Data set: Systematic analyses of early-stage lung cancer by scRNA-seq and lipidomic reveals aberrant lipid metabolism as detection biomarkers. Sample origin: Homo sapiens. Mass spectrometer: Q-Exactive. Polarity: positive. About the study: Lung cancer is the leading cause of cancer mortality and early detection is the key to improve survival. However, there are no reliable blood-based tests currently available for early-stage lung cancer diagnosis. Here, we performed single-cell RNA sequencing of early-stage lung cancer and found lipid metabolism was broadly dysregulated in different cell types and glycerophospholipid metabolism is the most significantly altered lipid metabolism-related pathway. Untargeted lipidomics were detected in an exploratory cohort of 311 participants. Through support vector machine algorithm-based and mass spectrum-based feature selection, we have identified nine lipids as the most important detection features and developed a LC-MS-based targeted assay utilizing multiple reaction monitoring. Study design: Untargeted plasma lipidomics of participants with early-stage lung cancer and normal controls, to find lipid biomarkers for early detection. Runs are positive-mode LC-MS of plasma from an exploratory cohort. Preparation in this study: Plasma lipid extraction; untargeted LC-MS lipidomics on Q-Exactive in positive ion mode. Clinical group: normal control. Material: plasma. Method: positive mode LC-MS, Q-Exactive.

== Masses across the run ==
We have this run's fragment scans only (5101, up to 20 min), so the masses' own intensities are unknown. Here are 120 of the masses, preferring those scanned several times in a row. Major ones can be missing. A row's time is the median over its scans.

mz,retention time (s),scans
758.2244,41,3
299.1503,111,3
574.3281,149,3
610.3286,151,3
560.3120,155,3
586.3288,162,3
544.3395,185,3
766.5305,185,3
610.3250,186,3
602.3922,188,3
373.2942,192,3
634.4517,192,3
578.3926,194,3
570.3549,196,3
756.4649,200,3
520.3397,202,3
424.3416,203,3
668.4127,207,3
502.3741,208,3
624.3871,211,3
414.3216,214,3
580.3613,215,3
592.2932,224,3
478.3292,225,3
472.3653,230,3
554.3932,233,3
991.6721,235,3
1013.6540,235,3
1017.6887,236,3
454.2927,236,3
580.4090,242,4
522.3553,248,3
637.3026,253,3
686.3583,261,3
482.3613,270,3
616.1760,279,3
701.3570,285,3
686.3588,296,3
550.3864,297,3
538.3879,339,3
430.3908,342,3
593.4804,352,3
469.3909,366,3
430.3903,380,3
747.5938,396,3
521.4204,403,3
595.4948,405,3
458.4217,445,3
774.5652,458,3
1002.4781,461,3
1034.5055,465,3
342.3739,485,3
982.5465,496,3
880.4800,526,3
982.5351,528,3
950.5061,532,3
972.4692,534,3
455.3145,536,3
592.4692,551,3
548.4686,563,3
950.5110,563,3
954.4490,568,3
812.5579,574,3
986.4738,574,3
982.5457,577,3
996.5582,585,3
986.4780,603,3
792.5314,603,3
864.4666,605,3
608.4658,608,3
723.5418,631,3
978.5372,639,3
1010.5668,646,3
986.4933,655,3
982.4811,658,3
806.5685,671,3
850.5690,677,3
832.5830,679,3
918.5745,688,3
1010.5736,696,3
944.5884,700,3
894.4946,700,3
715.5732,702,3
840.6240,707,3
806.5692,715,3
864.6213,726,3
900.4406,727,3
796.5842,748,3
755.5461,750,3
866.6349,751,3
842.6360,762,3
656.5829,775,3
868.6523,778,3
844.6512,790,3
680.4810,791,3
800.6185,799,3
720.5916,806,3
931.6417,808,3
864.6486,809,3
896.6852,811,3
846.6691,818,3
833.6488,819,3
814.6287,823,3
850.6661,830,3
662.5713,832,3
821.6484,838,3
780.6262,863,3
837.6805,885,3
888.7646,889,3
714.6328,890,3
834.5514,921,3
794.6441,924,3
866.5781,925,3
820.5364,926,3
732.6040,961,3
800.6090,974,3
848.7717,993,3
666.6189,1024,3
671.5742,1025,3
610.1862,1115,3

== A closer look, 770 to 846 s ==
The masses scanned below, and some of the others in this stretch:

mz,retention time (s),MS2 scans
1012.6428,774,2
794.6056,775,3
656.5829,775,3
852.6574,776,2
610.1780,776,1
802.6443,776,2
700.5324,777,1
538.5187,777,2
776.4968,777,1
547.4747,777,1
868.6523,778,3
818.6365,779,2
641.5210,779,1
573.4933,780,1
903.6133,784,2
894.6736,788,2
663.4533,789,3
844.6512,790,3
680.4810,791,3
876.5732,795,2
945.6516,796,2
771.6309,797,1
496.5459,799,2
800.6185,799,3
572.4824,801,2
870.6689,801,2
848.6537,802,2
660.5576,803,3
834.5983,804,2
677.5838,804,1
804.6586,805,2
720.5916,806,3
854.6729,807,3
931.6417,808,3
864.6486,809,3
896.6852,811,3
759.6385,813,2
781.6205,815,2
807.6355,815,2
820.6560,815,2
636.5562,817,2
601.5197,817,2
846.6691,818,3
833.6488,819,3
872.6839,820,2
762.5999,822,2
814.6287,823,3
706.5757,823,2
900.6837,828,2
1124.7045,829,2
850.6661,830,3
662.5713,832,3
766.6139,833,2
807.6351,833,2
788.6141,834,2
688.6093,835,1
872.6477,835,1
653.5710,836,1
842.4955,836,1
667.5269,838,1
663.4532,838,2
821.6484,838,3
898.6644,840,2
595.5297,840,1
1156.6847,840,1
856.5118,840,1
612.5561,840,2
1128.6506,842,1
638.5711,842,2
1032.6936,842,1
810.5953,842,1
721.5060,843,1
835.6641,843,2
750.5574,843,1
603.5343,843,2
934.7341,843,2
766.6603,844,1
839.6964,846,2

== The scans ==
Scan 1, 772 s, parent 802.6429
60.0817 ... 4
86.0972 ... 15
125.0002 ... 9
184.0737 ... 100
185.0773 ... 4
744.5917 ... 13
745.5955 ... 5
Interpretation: A weak lead: SM 39:3;O3, C44H85N2O7P, [M+NH4]+. Estimated probability 0.61.
Peaks:
86.0972 = C5H12N+
744.5917 = C42H83NO7P+ (C2H6N2 lost)

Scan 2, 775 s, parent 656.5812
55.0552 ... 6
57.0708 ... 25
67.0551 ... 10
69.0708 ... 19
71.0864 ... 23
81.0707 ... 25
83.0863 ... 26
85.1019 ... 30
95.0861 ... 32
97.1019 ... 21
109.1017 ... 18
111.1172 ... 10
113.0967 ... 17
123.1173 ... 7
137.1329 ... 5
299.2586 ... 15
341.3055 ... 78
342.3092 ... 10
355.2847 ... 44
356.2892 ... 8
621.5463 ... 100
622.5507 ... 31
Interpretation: Best ion formula, uncertain: C39H78NO6+.
Peaks:
55.0552 = C4H7+
57.0708 = C4H9+
67.0551 = C5H7+
69.0708 = C5H9+
71.0864 = C5H11+
81.0707 = C6H9+
83.0863 = C6H11+
85.1019 = C6H13+
95.0861 = C7H11+
97.1019 = C7H13+
109.1017 = C8H13+
111.1172 = C8H15+
113.0967 = C7H13O+
123.1173 = C9H15+
137.1329 = C10H17+
299.2586 = C18H35O3+
341.3055 = C21H41O3+
355.2847 = C21H39O4+
621.5463 = C39H73O5+ (H2O + NH3 lost)

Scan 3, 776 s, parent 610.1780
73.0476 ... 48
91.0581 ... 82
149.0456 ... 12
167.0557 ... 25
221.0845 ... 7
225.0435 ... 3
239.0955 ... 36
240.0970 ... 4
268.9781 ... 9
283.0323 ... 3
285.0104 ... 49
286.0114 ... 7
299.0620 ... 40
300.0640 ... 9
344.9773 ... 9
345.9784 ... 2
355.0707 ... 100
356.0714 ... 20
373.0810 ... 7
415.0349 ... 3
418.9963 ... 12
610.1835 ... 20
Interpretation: Likely siloxane background ion. Estimated probability 0.95.

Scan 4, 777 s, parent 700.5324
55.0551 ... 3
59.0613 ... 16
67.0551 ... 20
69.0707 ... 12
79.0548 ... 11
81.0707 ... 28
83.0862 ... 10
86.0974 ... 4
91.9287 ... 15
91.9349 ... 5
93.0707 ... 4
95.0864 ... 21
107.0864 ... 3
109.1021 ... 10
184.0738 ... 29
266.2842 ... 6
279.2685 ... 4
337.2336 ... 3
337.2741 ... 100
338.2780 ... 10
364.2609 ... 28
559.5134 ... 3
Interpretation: Likely formula C39H74NO7P ([M+H]+, ion C39H75NO7P+). A better scan would help confirm this. Estimated probability 0.78.
Peaks:
67.0551 = C5H7+
69.0707 = C5H9+
79.0548 = C6H7+
81.0707 = C6H9+
83.0862 = C6H11+
95.0864 = C7H11+
109.1021 = C8H13+
266.2842 = C18H36N+
337.2741 = C21H37O3+
364.2609 = C18H39NO4P+

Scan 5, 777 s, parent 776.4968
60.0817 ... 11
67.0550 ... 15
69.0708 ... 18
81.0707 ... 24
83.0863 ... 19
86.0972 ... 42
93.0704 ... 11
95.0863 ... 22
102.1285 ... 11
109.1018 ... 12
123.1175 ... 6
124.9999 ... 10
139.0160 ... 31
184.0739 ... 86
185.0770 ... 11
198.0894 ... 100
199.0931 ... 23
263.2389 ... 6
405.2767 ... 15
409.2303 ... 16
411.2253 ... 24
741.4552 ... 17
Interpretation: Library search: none. No formula scored well. By mass alone: 123.1175 C9H15+, 109.1018 C8H13+, 102.1285 C6H16N+, 95.0863 C7H11+, 93.0704 C7H9+, 86.0972 C5H12N+, 83.0863 C6H11+, 81.0707 C6H9+, 69.0708 C5H9+, 67.0550 C5H7+, 60.0817 C3H10N+.

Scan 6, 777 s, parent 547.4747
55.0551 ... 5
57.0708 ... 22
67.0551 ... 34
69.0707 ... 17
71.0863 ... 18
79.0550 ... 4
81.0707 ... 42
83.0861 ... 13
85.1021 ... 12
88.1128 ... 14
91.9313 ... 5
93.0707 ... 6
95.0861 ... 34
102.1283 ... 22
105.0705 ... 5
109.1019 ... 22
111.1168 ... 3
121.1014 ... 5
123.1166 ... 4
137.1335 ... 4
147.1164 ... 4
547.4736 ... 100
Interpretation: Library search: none. Ranked ion formulas (unconfirmed): C36H59N4+, score 0.11. By mass alone: 137.1335 C10H17+, 111.1168 C8H15+, 109.1019 C8H13+, 105.0705 C8H9+, 102.1283 C6H16N+, 95.0861 C7H11+, 93.0707 C7H9+, 88.1128 C5H14N+, 85.1021 C6H13+, 83.0861 C6H11+, 81.0707 C6H9+, 79.0550 C6H7+, 71.0863 C5H11+, 69.0707 C5H9+, 67.0551 C5H7+, 57.0708 C4H9+, 55.0551 C4H7+.

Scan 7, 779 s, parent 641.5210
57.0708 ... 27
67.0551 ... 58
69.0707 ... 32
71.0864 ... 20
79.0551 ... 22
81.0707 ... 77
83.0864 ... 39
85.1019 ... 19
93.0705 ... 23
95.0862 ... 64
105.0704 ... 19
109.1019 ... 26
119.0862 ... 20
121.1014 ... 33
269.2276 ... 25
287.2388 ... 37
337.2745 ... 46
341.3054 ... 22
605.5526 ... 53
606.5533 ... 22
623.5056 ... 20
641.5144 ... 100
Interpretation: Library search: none. No formula scored well. By mass alone: 119.0862 C9H11+, 109.1019 C8H13+, 105.0704 C8H9+, 95.0862 C7H11+, 93.0705 C7H9+, 85.1019 C6H13+, 83.0864 C6H11+, 81.0707 C6H9+, 79.0551 C6H7+, 71.0864 C5H11+, 69.0707 C5H9+, 67.0551 C5H7+, 57.0708 C4H9+.

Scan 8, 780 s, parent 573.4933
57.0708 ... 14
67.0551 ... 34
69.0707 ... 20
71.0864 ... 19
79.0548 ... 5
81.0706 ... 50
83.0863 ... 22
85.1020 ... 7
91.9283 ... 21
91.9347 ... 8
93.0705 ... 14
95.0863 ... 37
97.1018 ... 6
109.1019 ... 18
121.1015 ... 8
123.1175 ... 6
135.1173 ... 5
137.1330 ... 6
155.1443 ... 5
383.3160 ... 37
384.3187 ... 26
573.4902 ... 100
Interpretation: Best ion formula, uncertain: C33H66NO6+.

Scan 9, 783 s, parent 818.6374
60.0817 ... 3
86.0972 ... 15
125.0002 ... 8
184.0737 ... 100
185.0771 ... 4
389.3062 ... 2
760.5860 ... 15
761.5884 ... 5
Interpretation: Best ion formula, uncertain: C47H90NNaO6P+. Another ion of the same compound would help confirm this. Estimated probability 0.75.
Peaks:
86.0972 = C5H12N+

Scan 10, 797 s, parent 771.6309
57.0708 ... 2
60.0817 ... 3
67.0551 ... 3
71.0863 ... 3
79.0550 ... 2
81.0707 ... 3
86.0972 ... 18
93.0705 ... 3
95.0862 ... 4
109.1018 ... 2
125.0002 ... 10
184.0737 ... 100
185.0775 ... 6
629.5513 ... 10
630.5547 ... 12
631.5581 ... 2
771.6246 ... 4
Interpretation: Likely the lipid SM 39:2;O2 (C44H87N2O6P, [M+H]+). A better scan would help confirm this. Estimated probability 0.80.
Peaks:
86.0972 = C5H12N+
95.0862 = C7H11+

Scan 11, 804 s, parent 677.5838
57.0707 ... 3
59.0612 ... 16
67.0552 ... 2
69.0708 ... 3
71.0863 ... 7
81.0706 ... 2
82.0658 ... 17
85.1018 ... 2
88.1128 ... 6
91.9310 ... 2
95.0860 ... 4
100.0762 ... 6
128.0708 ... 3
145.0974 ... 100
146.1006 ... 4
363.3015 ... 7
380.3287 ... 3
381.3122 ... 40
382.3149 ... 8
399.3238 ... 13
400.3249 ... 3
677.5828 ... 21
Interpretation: Composition C41H77N2O5+; not identified further. Another ion of the same compound would help confirm this. Estimated probability 0.91.
Peaks:
59.0612 = C2H7N2+
71.0863 = C5H11+
82.0658 = C5H8N+
88.1128 = C5H14N+
100.0762 = C5H10NO+
145.0974 = C6H13N2O2+
363.3015 = C22H39N2O2+
381.3122 = C22H41N2O3+
399.3238 = C22H43N2O4+
677.5828 = C41H77N2O5+ precursor

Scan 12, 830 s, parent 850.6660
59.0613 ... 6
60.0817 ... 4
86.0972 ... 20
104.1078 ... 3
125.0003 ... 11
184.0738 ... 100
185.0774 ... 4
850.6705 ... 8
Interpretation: ether phosphatidylcholine; PC O-42:5; C50H92NO7P; [M+H]+.
Peaks:
86.0972 = C5H12N+
125.0003 = C2H6O4P+
850.6705 = C50H93NO7P+ precursor

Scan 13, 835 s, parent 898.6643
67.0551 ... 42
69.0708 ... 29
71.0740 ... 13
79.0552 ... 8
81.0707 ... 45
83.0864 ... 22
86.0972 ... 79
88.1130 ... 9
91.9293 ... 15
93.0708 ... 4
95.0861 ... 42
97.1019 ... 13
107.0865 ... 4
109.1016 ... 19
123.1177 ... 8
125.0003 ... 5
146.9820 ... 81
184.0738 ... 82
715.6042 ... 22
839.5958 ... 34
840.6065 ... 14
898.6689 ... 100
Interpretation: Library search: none. No formula scored well. Losses from the precursor: C3H9N to 839.5958. By mass alone: 123.1177 C9H15+, 109.1016 C8H13+, 107.0865 C8H11+, 97.1019 C7H13+, 95.0861 C7H11+, 93.0708 C7H9+, 88.1130 C5H14N+, 86.0972 C5H12N+, 83.0864 C6H11+, 81.0707 C6H9+, 79.0552 C6H7+, 69.0708 C5H9+, 67.0551 C5H7+.

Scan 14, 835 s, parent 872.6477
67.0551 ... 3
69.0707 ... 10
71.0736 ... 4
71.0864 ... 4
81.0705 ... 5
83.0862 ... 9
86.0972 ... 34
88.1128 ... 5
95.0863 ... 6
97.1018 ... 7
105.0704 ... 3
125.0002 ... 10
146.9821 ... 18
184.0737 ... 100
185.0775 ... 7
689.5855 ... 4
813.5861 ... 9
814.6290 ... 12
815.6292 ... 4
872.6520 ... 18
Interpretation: Elutes with scan 12, and the two masses fit one molecule, C50H92NO7P, as [M+H]+ there and [M+Na]+ here. The ion is then C50H92NNaO7P+.
Peaks:
69.0707 = C5H9+
71.0864 = C5H11+
81.0705 = C6H9+
83.0862 = C6H11+
86.0972 = C5H12N+
88.1128 = C5H14N+
95.0863 = C7H11+
97.1018 = C7H13+
146.9821 = C2H5NaO4P+
813.5861 = C47H83NaO7P+ (C3H9N lost)
872.6520 = C50H92NNaO7P+ precursor

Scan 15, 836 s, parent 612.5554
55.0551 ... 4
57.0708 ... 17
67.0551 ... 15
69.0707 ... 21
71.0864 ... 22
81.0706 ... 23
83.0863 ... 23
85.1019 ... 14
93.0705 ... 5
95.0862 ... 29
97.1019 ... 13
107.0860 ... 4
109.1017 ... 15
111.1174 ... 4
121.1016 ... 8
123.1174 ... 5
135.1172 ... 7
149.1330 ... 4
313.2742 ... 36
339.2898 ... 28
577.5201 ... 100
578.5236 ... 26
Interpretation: Fragments are those of a diacylglycerol. Mass fits DG 16:0_18:1, C37H70O5, as [M+NH4]+. Double-bond positions are not determined.
Peaks:
55.0551 = C4H7+
57.0708 = C4H9+
67.0551 = C5H7+
69.0707 = C5H9+
71.0864 = C5H11+
81.0706 = C6H9+
83.0863 = C6H11+
85.1019 = C6H13+
93.0705 = C7H9+
95.0862 = C7H11+
97.1019 = C7H13+
109.1017 = C8H13+
111.1174 = C8H15+
121.1016 = C9H13+
123.1174 = C9H15+
135.1172 = C10H15+
149.1330 = C11H17+
313.2742 = C19H37O3+
339.2898 = C21H39O3+
577.5201 = C37H69O4+ (H2O + NH3 lost)

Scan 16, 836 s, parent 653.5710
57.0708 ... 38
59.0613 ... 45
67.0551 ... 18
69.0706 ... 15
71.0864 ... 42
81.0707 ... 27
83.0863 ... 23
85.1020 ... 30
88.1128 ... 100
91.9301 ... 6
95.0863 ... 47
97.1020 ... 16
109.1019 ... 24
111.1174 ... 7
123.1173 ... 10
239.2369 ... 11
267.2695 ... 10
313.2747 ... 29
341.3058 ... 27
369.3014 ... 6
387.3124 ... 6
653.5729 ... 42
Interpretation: Best ion formula, uncertain: C40H77O6+. Estimated probability 0.53.
Peaks:
57.0708 = C4H9+
67.0551 = C5H7+
69.0706 = C5H9+
71.0864 = C5H11+
81.0707 = C6H9+
83.0863 = C6H11+
85.1020 = C6H13+
95.0863 = C7H11+
97.1020 = C7H13+
109.1019 = C8H13+
111.1174 = C8H15+
123.1173 = C9H15+
239.2369 = C16H31O+
267.2695 = C18H35O+
313.2747 = C19H37O3+
341.3058 = C21H41O3+
369.3014 = C22H41O4+
387.3124 = C22H43O5+
653.5729 = C40H77O6+ precursor

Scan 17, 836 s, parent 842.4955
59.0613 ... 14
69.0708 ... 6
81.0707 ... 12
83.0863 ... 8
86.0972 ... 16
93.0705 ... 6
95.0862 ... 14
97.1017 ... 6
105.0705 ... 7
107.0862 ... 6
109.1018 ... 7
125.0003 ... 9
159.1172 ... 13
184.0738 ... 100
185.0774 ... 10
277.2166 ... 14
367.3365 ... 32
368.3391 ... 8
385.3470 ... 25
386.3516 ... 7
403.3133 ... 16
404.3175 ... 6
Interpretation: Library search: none. No formula scored well. By mass alone: 109.1018 C8H13+, 107.0862 C8H11+, 105.0705 C8H9+, 97.1017 C7H13+, 95.0862 C7H11+, 93.0705 C7H9+, 86.0972 C5H12N+, 83.0863 C6H11+, 81.0707 C6H9+, 69.0708 C5H9+, 59.0613 C2H7N2+.

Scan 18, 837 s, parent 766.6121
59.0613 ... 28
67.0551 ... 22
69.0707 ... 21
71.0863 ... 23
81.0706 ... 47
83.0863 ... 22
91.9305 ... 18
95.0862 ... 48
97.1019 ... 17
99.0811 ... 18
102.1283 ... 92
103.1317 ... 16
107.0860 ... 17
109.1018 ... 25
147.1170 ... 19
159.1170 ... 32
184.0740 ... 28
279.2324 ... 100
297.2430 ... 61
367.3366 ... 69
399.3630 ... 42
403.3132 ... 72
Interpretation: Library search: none. No formula scored well. By mass alone: 109.1018 C8H13+, 107.0860 C8H11+, 102.1283 C6H16N+, 97.1019 C7H13+, 95.0862 C7H11+, 83.0863 C6H11+, 81.0706 C6H9+, 71.0863 C5H11+, 69.0707 C5H9+, 67.0551 C5H7+, 59.0613 C2H7N2+.

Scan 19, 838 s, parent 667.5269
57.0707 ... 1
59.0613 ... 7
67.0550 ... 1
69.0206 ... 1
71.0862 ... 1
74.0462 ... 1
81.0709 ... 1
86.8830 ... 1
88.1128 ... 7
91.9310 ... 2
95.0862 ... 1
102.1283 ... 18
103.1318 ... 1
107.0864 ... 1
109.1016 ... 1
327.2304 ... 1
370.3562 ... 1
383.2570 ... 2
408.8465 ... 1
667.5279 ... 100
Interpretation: Composition C41H72NaO5+; not identified further. Another ion of the same compound would help confirm this.

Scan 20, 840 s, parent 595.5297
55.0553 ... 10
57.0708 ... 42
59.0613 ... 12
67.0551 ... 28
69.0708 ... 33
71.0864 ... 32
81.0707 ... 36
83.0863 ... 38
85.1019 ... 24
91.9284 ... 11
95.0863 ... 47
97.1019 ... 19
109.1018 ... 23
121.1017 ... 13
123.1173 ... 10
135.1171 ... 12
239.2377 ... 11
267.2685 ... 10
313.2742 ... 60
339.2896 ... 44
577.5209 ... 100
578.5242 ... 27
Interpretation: Appears at about the same time as scan 15, and the two masses fit one molecule, C37H70O5, as [M+NH4]+ there and [M+H]+ here. The ion is then C37H71O5+.
Peaks:
55.0553 = C4H7+
57.0708 = C4H9+
67.0551 = C5H7+
69.0708 = C5H9+
71.0864 = C5H11+
81.0707 = C6H9+
83.0863 = C6H11+
85.1019 = C6H13+
95.0863 = C7H11+
97.1019 = C7H13+
109.1018 = C8H13+
121.1017 = C9H13+
123.1173 = C9H15+
135.1171 = C10H15+
239.2377 = C16H31O+
267.2685 = C18H35O+
313.2742 = C19H37O3+
339.2896 = C21H39O3+
577.5209 = C37H69O4+ (H2O lost)

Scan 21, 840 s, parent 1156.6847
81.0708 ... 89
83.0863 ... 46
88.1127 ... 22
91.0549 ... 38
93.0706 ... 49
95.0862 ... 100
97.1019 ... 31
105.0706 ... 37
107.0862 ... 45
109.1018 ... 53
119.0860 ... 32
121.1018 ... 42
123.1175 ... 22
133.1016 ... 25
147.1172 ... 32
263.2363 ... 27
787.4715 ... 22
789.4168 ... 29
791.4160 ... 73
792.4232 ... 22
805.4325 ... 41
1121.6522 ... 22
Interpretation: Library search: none. No formula scored well. Losses from the precursor: H2O + NH3 to 1121.6522. By mass alone: 123.1175 C9H15+, 121.1018 C9H13+, 119.0860 C9H11+, 109.1018 C8H13+, 107.0862 C8H11+, 105.0706 C8H9+, 97.1019 C7H13+, 95.0862 C7H11+, 93.0706 C7H9+, 91.0549 C7H7+, 88.1127 C5H14N+, 83.0863 C6H11+, 81.0708 C6H9+.

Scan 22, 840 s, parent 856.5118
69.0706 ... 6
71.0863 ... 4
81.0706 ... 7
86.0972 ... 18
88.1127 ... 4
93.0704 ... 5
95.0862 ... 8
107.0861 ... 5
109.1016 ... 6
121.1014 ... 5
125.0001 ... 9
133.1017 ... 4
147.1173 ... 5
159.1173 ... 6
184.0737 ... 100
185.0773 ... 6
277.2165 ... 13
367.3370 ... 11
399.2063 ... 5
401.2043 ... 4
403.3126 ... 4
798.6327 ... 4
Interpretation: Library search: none. No formula scored well. By mass alone: 109.1016 C8H13+, 107.0861 C8H11+, 95.0862 C7H11+, 86.0972 C5H12N+, 81.0706 C6H9+, 69.0706 C5H9+.

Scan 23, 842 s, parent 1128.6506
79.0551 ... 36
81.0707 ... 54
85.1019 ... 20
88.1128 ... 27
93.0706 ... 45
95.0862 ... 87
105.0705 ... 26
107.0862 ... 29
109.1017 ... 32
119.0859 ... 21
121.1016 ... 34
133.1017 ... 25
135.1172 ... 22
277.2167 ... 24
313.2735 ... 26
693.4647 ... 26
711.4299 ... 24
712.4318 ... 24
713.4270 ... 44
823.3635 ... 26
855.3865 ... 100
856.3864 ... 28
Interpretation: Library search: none. No formula scored well. By mass alone: 133.1017 C10H13+, 121.1016 C9H13+, 119.0859 C9H11+, 109.1017 C8H13+, 107.0862 C8H11+, 105.0705 C8H9+, 95.0862 C7H11+, 93.0706 C7H9+, 88.1128 C5H14N+, 85.1019 C6H13+, 81.0707 C6H9+, 79.0551 C6H7+.

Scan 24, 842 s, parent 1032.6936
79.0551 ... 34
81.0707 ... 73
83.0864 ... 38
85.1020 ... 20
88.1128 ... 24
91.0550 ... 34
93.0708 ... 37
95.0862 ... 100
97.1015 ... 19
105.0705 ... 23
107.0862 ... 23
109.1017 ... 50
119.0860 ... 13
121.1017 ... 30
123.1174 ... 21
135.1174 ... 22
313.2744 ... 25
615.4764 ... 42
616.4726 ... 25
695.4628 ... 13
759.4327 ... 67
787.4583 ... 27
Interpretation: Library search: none. No formula scored well. By mass alone: 135.1174 C10H15+, 123.1174 C9H15+, 121.1017 C9H13+, 119.0860 C9H11+, 109.1017 C8H13+, 107.0862 C8H11+, 105.0705 C8H9+, 97.1015 C7H13+, 95.0862 C7H11+, 93.0708 C7H9+, 91.0550 C7H7+, 88.1128 C5H14N+, 85.1020 C6H13+, 83.0864 C6H11+, 81.0707 C6H9+, 79.0551 C6H7+.

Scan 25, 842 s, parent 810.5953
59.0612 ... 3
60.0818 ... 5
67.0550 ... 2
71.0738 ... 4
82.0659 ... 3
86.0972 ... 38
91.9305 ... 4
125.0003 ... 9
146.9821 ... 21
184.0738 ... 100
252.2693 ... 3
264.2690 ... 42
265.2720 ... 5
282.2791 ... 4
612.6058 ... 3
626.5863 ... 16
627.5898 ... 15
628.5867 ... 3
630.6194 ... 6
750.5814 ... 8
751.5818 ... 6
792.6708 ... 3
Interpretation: Lipid PC 38:4 (C46H84NO8P, [M+H]+); chains and positions are not fixed. Estimated probability 0.92.
Peaks:
60.0818 = C3H10N+
86.0972 = C5H12N+
125.0003 = C2H6O4P+
264.2690 = C18H34N+
627.5898 = C39H80O3P+ (C7H5NO5 lost)
630.6194 = C42H80NO2+ (C4H5O6P lost)
750.5814 = C44H81NO6P+ (C2H4O2 lost)

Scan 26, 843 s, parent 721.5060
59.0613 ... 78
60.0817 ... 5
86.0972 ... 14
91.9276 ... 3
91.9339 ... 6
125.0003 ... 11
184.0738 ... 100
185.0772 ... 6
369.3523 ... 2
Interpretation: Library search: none. No formula scored well. By mass alone: 86.0972 C5H12N+, 59.0613 C2H7N2+.

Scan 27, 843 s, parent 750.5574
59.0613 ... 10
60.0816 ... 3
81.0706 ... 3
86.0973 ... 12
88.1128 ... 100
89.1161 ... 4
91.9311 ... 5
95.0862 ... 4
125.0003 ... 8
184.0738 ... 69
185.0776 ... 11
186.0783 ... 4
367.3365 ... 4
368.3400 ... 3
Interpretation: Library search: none. No formula scored well. By mass alone: 88.1128 C5H14N+, 86.0973 C5H12N+, 59.0613 C2H7N2+.

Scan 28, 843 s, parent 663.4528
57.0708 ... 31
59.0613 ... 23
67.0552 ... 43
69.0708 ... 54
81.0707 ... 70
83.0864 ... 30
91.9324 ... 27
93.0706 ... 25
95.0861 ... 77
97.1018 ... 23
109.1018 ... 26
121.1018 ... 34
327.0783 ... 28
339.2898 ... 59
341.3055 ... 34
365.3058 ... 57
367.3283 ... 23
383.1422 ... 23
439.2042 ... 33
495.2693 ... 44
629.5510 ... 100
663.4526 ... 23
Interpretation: Likely formula C42H63O4P ([M+H]+, ion C42H64O4P+). Estimated probability 0.85. Likely class: Organic phosphoric acids and derivatives. A better scan would help confirm this.
Peaks:
57.0708 = C4H9+
67.0552 = C5H7+
69.0708 = C5H9+
81.0707 = C6H9+
83.0864 = C6H11+
93.0706 = C7H9+
95.0861 = C7H11+
97.1018 = C7H13+
109.1018 = C8H13+
121.1018 = C9H13+
327.0783 = C18H16O4P+
383.1422 = C22H24O4P+
439.2042 = C26H32O4P+
495.2693 = C30H40O4P+ (C12H24 lost)
663.4526 = C42H64O4P+ precursor

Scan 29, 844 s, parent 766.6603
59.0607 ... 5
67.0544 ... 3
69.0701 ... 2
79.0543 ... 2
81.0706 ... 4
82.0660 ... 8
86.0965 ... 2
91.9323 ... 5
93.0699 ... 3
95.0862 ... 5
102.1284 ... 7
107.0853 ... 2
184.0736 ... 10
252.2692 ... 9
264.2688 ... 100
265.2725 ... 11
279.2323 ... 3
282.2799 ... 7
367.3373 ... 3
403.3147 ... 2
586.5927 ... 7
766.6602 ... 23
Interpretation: Likely the lipid HexCer 40:1;O2 (C46H89NO8, [M+H-H2O]+). Estimated probability 0.81.
Peaks:
81.0706 = C6H9+
82.0660 = C5H8N+
95.0862 = C7H11+
102.1284 = C6H16N+
252.2692 = C17H34N+
264.2688 = C18H34N+
282.2799 = C18H36NO+
586.5927 = C40H76NO+ (C6H12O6 lost)
766.6602 = C46H88NO7+ precursor

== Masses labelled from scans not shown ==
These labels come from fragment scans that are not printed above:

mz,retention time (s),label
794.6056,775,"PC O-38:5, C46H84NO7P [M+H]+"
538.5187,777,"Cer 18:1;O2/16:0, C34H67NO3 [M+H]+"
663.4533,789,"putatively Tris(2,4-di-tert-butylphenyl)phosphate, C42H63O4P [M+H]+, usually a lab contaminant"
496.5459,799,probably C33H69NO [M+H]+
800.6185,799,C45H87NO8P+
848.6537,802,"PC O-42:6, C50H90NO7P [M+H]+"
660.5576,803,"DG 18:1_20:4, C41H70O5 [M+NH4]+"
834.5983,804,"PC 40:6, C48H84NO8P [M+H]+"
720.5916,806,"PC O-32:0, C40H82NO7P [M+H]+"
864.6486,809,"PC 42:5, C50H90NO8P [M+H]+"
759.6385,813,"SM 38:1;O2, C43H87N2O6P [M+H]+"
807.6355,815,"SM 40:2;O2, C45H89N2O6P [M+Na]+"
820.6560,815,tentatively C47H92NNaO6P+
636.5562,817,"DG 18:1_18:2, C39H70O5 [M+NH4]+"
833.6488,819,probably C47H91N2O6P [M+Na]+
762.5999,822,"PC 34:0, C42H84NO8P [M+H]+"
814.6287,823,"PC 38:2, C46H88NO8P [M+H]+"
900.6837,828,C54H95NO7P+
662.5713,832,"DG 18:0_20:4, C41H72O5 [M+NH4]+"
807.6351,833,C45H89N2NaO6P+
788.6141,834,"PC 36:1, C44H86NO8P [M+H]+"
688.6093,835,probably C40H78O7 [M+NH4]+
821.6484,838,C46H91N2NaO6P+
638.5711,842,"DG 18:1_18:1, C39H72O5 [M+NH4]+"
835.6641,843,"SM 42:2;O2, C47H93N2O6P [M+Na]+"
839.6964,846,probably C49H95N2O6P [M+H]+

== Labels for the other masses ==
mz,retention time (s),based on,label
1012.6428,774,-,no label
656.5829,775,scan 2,tentatively C39H78NO6+
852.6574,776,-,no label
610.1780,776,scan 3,probably a siloxane background ion
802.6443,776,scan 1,"tentatively SM 39:3;O3, C44H85N2O7P [M+NH4]+"
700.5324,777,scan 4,probably C39H74NO7P [M+H]+
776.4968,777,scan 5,no label
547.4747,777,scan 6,no label
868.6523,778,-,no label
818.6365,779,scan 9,tentatively C47H90NNaO6P+
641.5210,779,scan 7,no label
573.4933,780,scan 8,perhaps an isotope peak of C33H66NO6+
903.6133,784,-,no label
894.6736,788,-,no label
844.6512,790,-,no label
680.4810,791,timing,"probably [M+NH4]+ of the molecule that gives 663.4533 (putatively Tris(2,4-di-tert-butylphenyl)phosphate), usually a lab contaminant"
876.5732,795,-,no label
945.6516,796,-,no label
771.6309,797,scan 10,"likely SM 39:2;O2, C44H87N2O6P [M+H]+"
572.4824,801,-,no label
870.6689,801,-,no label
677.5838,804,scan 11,probably C41H77N2O5+
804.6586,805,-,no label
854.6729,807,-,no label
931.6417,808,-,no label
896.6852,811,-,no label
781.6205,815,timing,probably [M+Na]+ of the molecule that gives 759.6385 (SM 38:1;O2)
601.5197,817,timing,probably [M+H-H2O]+ of the molecule that gives 636.5562 (DG 18:1_18:2)
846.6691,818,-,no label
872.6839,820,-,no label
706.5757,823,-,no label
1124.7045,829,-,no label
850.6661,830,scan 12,"PC O-42:5, C50H92NO7P [M+H]+"
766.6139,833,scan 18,no label
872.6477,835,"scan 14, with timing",probably [M+Na]+ of the molecule that gives 850.6661 (PC O-42:5)
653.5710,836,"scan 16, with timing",probably [M+H-H2O]+ of the molecule that gives 688.6093 (C40H78O7)
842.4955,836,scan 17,no label
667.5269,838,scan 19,probably C41H72NaO5+
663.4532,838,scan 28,probably C42H63O4P [M+H]+
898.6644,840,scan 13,no label
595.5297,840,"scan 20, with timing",probably [M+H]+ of the molecule that gives 612.5561 (DG 16:0_18:1)
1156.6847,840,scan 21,no label
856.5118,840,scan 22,no label
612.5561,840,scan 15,"DG 16:0_18:1, C37H70O5 [M+NH4]+"
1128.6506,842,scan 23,no label
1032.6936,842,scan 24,no label
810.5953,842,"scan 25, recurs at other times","PC 38:4, C46H84NO8P [M+H]+ (perhaps background, or a peak's tail)"
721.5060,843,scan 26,no label
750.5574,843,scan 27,no label
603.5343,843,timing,probably [M+H-H2O]+ of the molecule that gives 638.5711 (DG 18:1_18:1)
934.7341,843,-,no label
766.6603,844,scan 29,"likely HexCer 40:1;O2, C46H89NO8 [M+H-H2O]+"

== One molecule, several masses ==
- At 789 s, 2 masses probably come from one molecule, putatively Tris(2,4-di-tert-butylphenyl)phosphate (C42H63O4P), usually a lab contaminant: 663.4533 [M+H]+ and 680.4810 [M+NH4]+.
- At 813 s, 2 masses probably come from one molecule, SM 38:1;O2 (C43H87N2O6P): 759.6385 [M+H]+ and 781.6205 [M+Na]+.
- At 817 s, 2 masses probably come from one molecule, DG 18:1_18:2 (C39H70O5): 636.5562 [M+NH4]+ and 601.5197 [M+H-H2O]+.
- At 830 s, 2 masses probably come from one molecule, PC O-42:5 (C50H92NO7P): 850.6661 [M+H]+ and 872.6477 [M+Na]+.
- At 835 s, 2 masses probably come from one molecule, C40H78O7: 688.6093 [M+NH4]+ and 653.5710 [M+H-H2O]+.
- At 840 s, 2 masses probably come from one molecule, DG 16:0_18:1 (C37H70O5): 612.5561 [M+NH4]+ and 595.5297 [M+H]+.
- At 842 s, 2 masses probably come from one molecule, DG 18:1_18:1 (C39H72O5): 638.5711 [M+NH4]+ and 603.5343 [M+H-H2O]+.